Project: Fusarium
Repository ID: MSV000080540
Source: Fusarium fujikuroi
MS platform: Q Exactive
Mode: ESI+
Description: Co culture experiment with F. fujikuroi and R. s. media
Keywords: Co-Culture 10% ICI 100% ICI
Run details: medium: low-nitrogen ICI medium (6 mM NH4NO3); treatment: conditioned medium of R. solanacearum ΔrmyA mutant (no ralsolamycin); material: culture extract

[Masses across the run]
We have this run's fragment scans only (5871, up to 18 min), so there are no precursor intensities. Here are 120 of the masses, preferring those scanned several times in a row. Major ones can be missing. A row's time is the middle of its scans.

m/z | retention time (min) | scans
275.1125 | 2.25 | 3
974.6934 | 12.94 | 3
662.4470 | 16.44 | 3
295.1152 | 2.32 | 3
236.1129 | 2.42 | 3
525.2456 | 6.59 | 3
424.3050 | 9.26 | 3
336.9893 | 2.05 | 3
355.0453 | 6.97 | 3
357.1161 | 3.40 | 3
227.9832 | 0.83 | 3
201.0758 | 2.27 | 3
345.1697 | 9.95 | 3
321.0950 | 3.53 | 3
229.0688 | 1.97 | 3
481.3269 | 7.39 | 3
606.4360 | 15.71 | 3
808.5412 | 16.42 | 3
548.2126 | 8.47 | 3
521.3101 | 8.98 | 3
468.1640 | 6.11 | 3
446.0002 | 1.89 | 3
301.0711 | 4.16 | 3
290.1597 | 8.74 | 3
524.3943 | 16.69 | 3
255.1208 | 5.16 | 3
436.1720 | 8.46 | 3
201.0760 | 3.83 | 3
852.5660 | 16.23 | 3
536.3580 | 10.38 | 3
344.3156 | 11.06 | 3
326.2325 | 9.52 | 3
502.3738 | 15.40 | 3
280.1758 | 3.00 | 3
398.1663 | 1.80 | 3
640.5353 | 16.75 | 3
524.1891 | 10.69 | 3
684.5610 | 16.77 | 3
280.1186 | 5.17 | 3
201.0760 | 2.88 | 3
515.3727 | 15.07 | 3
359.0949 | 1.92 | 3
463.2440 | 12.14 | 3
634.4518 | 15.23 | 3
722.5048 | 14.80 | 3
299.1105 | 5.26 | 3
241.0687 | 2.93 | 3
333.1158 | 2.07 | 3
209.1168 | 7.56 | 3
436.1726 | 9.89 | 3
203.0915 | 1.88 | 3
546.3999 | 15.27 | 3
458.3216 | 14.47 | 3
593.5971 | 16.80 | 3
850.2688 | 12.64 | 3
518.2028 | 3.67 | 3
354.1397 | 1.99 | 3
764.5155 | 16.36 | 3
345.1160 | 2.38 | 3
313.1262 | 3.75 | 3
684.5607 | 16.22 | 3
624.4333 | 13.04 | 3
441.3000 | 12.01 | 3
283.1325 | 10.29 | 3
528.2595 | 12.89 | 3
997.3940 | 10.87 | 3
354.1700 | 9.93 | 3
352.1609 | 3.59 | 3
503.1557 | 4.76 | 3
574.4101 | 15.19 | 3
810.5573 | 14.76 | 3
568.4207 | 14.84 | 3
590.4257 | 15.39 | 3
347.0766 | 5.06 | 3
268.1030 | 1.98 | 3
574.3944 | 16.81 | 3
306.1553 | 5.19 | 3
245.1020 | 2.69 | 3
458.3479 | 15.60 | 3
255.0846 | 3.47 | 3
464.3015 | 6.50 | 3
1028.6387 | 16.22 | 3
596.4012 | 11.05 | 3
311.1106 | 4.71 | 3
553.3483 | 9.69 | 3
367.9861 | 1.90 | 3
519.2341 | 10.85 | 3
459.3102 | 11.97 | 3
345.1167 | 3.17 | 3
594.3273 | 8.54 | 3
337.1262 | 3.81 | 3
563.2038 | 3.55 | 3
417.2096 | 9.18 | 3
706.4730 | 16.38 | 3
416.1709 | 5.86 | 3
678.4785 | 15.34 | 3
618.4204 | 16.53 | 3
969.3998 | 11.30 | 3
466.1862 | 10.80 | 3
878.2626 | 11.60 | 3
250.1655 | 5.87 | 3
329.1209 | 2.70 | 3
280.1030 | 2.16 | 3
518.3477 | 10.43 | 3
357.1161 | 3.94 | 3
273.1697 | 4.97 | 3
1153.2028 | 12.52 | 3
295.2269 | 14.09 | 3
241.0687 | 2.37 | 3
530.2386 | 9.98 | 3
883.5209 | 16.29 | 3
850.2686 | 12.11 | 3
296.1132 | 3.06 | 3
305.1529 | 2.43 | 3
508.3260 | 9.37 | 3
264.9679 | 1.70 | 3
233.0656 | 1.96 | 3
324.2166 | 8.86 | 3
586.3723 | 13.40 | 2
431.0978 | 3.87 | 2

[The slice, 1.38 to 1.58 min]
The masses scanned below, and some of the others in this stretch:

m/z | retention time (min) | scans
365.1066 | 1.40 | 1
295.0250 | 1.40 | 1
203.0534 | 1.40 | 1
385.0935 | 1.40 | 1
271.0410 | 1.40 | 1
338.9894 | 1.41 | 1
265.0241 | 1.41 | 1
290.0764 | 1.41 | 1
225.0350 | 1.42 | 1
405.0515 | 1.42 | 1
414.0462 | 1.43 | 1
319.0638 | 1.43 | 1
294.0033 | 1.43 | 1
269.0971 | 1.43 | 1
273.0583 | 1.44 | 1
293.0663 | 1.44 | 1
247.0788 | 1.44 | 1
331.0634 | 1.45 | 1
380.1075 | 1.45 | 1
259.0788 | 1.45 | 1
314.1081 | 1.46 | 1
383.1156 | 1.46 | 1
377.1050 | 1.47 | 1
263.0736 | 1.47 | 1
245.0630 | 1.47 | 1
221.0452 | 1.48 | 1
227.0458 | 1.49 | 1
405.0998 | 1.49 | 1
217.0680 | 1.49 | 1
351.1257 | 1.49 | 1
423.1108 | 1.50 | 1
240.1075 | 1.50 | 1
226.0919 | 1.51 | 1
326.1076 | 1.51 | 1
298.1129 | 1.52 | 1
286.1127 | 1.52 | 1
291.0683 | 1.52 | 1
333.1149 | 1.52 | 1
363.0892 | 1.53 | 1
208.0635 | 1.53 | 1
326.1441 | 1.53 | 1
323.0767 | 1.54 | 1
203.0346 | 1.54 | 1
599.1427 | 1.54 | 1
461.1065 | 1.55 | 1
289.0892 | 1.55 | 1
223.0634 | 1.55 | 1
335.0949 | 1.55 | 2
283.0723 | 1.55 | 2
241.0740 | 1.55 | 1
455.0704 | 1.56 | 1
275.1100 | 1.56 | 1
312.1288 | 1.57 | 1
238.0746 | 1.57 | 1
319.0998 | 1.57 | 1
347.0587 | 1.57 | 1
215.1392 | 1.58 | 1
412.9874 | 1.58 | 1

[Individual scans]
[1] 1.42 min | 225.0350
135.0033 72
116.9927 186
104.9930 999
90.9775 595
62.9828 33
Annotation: Tentative formulas, best first: C7H14O4PS+, score 0.15.

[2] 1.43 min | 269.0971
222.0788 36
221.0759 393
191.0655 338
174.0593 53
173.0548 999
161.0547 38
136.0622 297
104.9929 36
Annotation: Tentative formulas, best first: C10H22O4PS+, score 0.12.

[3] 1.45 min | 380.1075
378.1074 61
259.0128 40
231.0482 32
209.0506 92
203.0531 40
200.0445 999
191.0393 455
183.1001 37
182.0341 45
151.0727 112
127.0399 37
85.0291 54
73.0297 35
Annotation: Neutral losses: C6H12O6 to 200.0445. By mass alone: 85.0291 C4H5O2+.

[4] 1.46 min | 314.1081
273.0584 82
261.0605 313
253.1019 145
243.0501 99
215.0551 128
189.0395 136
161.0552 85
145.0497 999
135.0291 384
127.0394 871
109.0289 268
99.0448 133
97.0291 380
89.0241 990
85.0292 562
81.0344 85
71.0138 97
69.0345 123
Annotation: Likely formula C10H16O10 ([M+NH4]+, ion C10H20NO10+). Confidence 0.97.
Ranked candidates for C10H16O10 [M+NH4]+: O=CC(OC(=O)C(O)CC(=O)O)C(O)C(O)C(O)CO, p=10%; O=C(CC(O)C(=O)O)OCC1OC(O)C(O)C(O)C1O (in silico), p=9%; O=C(O)CC(O)C(=O)OCC1OC(O)C(O)C(O)C1O, p=7%; something else, p=74%
Annotated peaks: 69.0345 C4H5O+; 71.0138 C3H3O2+; 81.0344 C5H5O+; 85.0292 C4H5O2+; 89.0241 C3H5O3+; 97.0291 C5H5O2+; 99.0448 C5H7O2+; 109.0289 C6H5O2+; 127.0394 C6H7O3+; 135.0291 C4H7O5+; 145.0497 C6H9O4+; 189.0395 C7H9O6+; 215.0551 C9H11O6+; 243.0501 C10H11O7+; 261.0605 C10H13O8+ loss of 2 H2O + NH3

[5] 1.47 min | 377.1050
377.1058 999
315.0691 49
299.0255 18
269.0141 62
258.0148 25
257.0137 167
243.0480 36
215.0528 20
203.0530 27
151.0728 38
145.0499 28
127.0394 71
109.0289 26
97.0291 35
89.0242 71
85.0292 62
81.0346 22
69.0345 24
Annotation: Neutral losses: C6H10O5 to 215.0528. By mass alone: 127.0394 C6H7O3+, 109.0289 C6H5O2+, 97.0291 C5H5O2+, 89.0242 C3H5O3+, 85.0292 C4H5O2+, 69.0345 C4H5O+.

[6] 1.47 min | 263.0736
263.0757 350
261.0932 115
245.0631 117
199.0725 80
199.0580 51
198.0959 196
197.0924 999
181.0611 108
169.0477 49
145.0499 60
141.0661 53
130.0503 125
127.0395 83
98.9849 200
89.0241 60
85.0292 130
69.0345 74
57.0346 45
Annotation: Neutral losses: H2O to 245.0631. By mass alone: 141.0661 C6H9N2O2+, 130.0503 C5H8NO3+, 127.0395 C6H7O3+, 89.0241 C3H5O3+, 85.0292 C4H5O2+, 69.0345 C4H5O+.

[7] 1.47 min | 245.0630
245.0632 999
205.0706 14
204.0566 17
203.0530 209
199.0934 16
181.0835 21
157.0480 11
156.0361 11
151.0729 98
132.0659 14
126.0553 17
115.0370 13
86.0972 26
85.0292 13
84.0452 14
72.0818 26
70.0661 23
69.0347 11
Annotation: Neutral losses: C2H2O to 203.0530. By mass alone: 126.0553 C6H8NO2+, 85.0292 C4H5O2+.

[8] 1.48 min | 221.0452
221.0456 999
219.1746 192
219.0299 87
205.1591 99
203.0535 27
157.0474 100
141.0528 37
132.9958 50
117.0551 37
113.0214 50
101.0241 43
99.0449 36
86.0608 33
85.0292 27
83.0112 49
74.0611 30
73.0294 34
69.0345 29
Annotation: By mass alone: 101.0241 C4H5O3+, 99.0449 C5H7O2+, 86.0608 C4H8NO+, 85.0292 C4H5O2+, 74.0611 C3H8NO+, 69.0345 C4H5O+.

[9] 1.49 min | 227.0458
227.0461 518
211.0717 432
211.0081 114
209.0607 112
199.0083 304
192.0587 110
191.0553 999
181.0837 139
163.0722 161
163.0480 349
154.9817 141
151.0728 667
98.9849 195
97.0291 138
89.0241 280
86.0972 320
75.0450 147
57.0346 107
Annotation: By mass alone: 97.0291 C5H5O2+, 89.0241 C3H5O3+, 75.0450 C3H7O2+.

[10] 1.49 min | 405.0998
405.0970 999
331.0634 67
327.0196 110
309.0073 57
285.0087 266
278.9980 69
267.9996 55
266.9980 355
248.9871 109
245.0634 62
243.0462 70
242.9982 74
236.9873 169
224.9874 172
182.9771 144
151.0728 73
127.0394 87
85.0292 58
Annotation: By mass alone: 127.0394 C6H7O3+, 85.0292 C4H5O2+.

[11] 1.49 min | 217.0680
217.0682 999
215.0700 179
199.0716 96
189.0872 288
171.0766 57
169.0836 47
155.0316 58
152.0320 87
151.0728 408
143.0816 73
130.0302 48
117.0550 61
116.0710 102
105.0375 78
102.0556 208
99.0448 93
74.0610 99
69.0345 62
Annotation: By mass alone: 171.0766 C7H11N2O3+, 143.0816 C6H11N2O2+, 117.0550 C5H9O3+.

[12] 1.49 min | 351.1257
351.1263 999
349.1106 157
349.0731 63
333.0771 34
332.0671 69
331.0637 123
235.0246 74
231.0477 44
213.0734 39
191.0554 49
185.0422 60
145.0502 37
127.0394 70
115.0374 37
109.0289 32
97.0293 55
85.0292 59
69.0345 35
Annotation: Ion formula probably C12H24NaO10+. Confidence 0.65.
Annotated peaks: 69.0345 C4H5O+; 85.0292 C4H5O2+; 97.0293 C5H5O2+; 109.0289 C6H5O2+; 115.0374 C3H8NaO3+; 127.0394 C6H7O3+; 145.0502 C6H9O4+; 185.0422 C6H10NaO5+; 191.0554 C7H11O6+; 213.0734 C8H14NaO5+; 231.0477 C7H12NaO7+; 351.1263 precursor

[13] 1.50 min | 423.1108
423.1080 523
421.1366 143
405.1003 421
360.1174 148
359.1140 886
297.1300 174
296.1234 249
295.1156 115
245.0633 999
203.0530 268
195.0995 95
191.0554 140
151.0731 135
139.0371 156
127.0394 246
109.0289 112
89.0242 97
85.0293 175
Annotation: By mass alone: 127.0394 C6H7O3+, 109.0289 C6H5O2+, 89.0242 C3H5O3+, 85.0293 C4H5O2+.

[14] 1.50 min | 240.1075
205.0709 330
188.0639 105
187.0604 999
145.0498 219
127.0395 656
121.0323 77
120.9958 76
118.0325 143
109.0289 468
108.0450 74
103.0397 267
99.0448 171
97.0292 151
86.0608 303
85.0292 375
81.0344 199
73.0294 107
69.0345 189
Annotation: Composition C8H18NO7+; not identified further. Confidence 1.00.
Annotated peaks: 69.0345 C4H5O+; 73.0294 C3H5O2+; 81.0344 C5H5O+; 85.0292 C4H5O2+; 97.0292 C5H5O2+; 99.0448 C5H7O2+; 103.0397 C4H7O3+; 109.0289 C6H5O2+; 127.0395 C6H7O3+; 145.0498 C6H9O4+; 187.0604 C8H11O5+ loss of 2 H2O + NH3; 205.0709 C8H13O6+ loss of H2O + NH3

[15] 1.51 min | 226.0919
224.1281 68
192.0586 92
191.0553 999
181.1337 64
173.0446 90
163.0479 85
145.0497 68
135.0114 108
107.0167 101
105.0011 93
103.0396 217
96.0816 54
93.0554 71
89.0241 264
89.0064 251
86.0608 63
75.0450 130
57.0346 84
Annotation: Likely formula C7H12O7 ([M+NH4]+, ion C7H16NO7+). Confidence 0.97.
Annotated peaks: 57.0346 C3H5O+; 75.0450 C3H7O2+; 89.0241 C3H5O3+; 93.0554 C3H9O3+; 103.0396 C4H7O3+; 145.0497 C6H9O4+; 173.0446 C7H9O5+ loss of 2 H2O + NH3; 191.0553 C7H11O6+ loss of H2O + NH3

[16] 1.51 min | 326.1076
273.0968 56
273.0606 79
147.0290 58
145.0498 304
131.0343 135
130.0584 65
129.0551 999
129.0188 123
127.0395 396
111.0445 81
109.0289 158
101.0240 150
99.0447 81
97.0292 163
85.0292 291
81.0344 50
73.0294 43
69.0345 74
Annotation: Likely formula C11H16O10 ([M+NH4]+, ion C11H20NO10+). Confidence 0.79.
Annotated peaks: 69.0345 C4H5O+; 73.0294 C3H5O2+; 81.0344 C5H5O+; 85.0292 C4H5O2+; 97.0292 C5H5O2+; 99.0447 C5H7O2+; 101.0240 C4H5O3+; 109.0289 C6H5O2+; 111.0445 C6H7O2+; 127.0395 C6H7O3+; 129.0188 C5H5O4+; 129.0551 C6H9O3+; 131.0343 C5H7O4+; 145.0498 C6H9O4+; 147.0290 C5H7O5+; 273.0606 C11H13O8+ loss of 2 H2O + NH3

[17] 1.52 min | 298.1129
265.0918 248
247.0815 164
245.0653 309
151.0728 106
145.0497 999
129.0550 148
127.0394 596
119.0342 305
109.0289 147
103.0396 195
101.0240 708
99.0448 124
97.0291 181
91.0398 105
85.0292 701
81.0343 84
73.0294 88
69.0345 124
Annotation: Likely formula C10H16O9 ([M+NH4]+, ion C10H20NO9+). Confidence 0.98.
Annotated peaks: 69.0345 C4H5O+; 73.0294 C3H5O2+; 81.0343 C5H5O+; 85.0292 C4H5O2+; 91.0398 C3H7O3+; 97.0291 C5H5O2+; 99.0448 C5H7O2+; 101.0240 C4H5O3+; 103.0396 C4H7O3+; 109.0289 C6H5O2+; 119.0342 C4H7O4+; 127.0394 C6H7O3+; 129.0550 C6H9O3+; 145.0497 C6H9O4+

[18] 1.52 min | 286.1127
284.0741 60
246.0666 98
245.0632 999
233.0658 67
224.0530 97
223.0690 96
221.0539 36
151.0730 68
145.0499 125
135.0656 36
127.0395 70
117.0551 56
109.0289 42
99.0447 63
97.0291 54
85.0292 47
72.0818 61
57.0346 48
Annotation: Likely formula C9H16O9 ([M+NH4]+, ion C9H20NO9+). Much of the strong signal is not assigned to this ion.

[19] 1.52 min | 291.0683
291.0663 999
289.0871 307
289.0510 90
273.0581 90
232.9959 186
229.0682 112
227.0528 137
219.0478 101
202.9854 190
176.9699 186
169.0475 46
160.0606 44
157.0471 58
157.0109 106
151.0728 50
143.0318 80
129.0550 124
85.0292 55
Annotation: Appears at about the same time as scan 18, and the two masses fit one molecule, C9H16O9, as [M+NH4]+ there and [M+Na]+ here. Going by this scan only: Neutral losses: H2O to 273.0581, CH2O2 + H2O to 227.0528. By mass alone: 129.0550 C6H9O3+, 85.0292 C4H5O2+.

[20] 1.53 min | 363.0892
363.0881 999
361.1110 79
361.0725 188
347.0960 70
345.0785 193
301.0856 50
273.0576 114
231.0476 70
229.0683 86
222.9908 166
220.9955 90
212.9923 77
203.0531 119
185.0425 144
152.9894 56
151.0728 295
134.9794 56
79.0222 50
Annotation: Neutral losses: C5H8O4 to 231.0476.

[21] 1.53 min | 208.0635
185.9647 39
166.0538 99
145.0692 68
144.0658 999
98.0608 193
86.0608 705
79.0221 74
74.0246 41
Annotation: Composition C7H14NO4S+; not identified further. Confidence 1.00.
Annotated peaks: 74.0246 C2H4NO2+; 79.0221 C2H7OS+; 86.0608 C4H8NO+; 98.0608 C5H8NO+; 144.0658 C6H10NO3+ loss of CH4OS; 166.0538 C5H12NO3S+ loss of C2H2O

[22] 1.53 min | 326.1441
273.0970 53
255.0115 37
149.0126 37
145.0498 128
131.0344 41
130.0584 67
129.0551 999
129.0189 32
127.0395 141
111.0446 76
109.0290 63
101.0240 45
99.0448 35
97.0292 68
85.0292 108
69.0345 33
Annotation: Likely formula C12H20O9 ([M+NH4]+, ion C12H24NO9+). Confidence 0.96.
Annotated peaks: 85.0292 C4H5O2+; 97.0292 C5H5O2+; 101.0240 C4H5O3+; 109.0290 C6H5O2+; 111.0446 C6H7O2+; 127.0395 C6H7O3+; 129.0551 C6H9O3+; 131.0344 C5H7O4+; 145.0498 C6H9O4+; 273.0970 C12H17O7+ loss of 2 H2O + NH3

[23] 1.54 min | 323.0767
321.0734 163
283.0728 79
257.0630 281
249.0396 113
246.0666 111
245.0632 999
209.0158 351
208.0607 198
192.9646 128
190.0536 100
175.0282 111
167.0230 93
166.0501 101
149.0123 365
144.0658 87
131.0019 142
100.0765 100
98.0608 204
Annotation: By mass alone: 144.0658 C6H10NO3+, 100.0765 C5H10NO+, 98.0608 C5H8NO+.

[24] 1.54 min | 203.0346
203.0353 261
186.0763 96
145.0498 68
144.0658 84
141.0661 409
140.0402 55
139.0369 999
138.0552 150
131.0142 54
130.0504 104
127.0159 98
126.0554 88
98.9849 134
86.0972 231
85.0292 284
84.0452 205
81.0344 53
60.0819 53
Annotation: By mass alone: 141.0661 C6H9N2O2+, 130.0504 C5H8NO3+, 126.0554 C6H8NO2+, 84.0452 C4H6NO+, 81.0344 C5H5O+. Possible markers: 84.0452 (glutamate or glutamine fragment).

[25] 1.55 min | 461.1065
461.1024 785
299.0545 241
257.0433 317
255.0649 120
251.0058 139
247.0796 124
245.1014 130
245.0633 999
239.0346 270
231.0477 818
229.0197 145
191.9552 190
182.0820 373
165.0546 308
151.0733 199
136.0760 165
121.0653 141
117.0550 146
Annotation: Neutral losses: C6H10O5 to 299.0545. By mass alone: 121.0653 C8H9O+, 117.0550 C5H9O3+.

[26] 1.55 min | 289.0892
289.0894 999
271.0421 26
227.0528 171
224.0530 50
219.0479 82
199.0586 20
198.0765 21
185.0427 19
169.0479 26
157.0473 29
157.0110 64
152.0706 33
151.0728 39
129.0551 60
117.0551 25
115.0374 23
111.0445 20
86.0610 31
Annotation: Likely formula C10H18O8 ([M+Na]+, ion C10H18NaO8+). A better scan would help confirm this. Confidence 0.79.
Annotated peaks: 111.0445 C6H7O2+; 115.0374 C3H8NaO3+; 117.0551 C5H9O3+; 129.0551 C6H9O3+; 151.0728 C7H12NaO2+; 157.0110 C4H6NaO5+; 157.0473 C5H10NaO4+; 169.0479 C6H10NaO4+; 185.0427 C6H10NaO5+; 199.0586 C7H12NaO5+ loss of C3H6O3; 219.0479 C6H12NaO7+ loss of C4H6O; 227.0528 C8H12NaO6+ loss of C2H6O2; 289.0894 precursor

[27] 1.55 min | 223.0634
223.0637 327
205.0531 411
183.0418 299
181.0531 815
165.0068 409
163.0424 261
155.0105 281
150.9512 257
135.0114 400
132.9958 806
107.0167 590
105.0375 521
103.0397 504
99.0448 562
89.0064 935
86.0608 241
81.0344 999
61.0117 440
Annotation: Neutral losses: H2O to 205.0531, C2H2O to 181.0531, C2H4O2 to 163.0424, C6H10O5 to 61.0117. By mass alone: 103.0397 C4H7O3+, 99.0448 C5H7O2+, 81.0344 C5H5O+.

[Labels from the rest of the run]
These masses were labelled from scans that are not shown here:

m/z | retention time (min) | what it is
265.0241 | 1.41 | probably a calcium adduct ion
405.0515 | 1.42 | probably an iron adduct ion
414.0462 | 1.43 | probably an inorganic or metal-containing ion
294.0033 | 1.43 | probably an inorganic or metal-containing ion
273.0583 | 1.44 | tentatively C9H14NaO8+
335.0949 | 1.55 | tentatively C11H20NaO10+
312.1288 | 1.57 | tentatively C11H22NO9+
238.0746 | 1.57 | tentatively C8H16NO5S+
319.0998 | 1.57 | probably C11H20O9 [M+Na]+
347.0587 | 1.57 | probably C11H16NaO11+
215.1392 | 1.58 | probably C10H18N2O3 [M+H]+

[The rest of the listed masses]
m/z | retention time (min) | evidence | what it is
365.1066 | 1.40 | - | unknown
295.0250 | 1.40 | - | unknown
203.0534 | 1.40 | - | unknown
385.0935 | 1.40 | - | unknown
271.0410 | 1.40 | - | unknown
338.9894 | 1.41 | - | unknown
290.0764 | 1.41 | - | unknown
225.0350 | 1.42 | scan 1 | unknown
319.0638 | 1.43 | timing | probably [M+Na]+ of the molecule that gives 314.1081 (C10H16O10)
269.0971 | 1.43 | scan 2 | unknown
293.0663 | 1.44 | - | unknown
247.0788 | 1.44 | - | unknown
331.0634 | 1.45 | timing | probably [M+Na]+ of the molecule that gives 326.1076 (C11H16O10)
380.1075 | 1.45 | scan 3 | unknown
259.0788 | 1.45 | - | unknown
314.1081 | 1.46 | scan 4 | probably C10H16O10 [M+NH4]+
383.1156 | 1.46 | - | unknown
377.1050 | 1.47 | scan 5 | unknown
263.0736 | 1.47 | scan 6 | unknown
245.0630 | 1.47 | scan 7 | unknown
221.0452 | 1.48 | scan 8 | unknown
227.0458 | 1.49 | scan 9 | unknown
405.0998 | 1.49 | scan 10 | unknown
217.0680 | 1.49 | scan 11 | unknown
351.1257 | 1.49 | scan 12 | tentatively C12H24NaO10+
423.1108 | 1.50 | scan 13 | unknown
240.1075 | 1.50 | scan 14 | C8H18NO7+
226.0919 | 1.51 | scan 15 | probably C7H12O7 [M+NH4]+
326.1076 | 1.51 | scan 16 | probably C11H16O10 [M+NH4]+
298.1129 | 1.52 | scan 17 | probably C10H16O9 [M+NH4]+
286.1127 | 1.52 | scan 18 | probably C9H16O9 [M+NH4]+ (the spectrum may be mixed)
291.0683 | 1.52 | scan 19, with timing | probably [M+Na]+ of the molecule that gives 286.1127 (C9H16O9)
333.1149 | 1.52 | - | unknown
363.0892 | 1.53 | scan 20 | unknown
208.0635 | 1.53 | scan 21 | C7H14NO4S+
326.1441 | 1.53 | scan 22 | probably C12H20O9 [M+NH4]+
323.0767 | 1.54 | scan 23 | unknown
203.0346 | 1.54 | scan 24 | unknown
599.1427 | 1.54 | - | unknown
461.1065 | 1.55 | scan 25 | unknown
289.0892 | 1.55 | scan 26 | probably C10H18O8 [M+Na]+
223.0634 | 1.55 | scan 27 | unknown
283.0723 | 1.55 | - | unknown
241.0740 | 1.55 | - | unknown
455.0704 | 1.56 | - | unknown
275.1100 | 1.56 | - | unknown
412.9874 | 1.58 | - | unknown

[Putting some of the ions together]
- At 1.46 min, 2 masses probably come from one molecule, C10H16O10: 314.1081 [M+NH4]+ and 319.0638 [M+Na]+.
- At 1.51 min, 2 masses probably come from one molecule, C11H16O10: 326.1076 [M+NH4]+ and 331.0634 [M+Na]+.
- At 1.52 min, 2 masses probably come from one molecule, C9H16O9: 286.1127 [M+NH4]+ and 291.0683 [M+Na]+.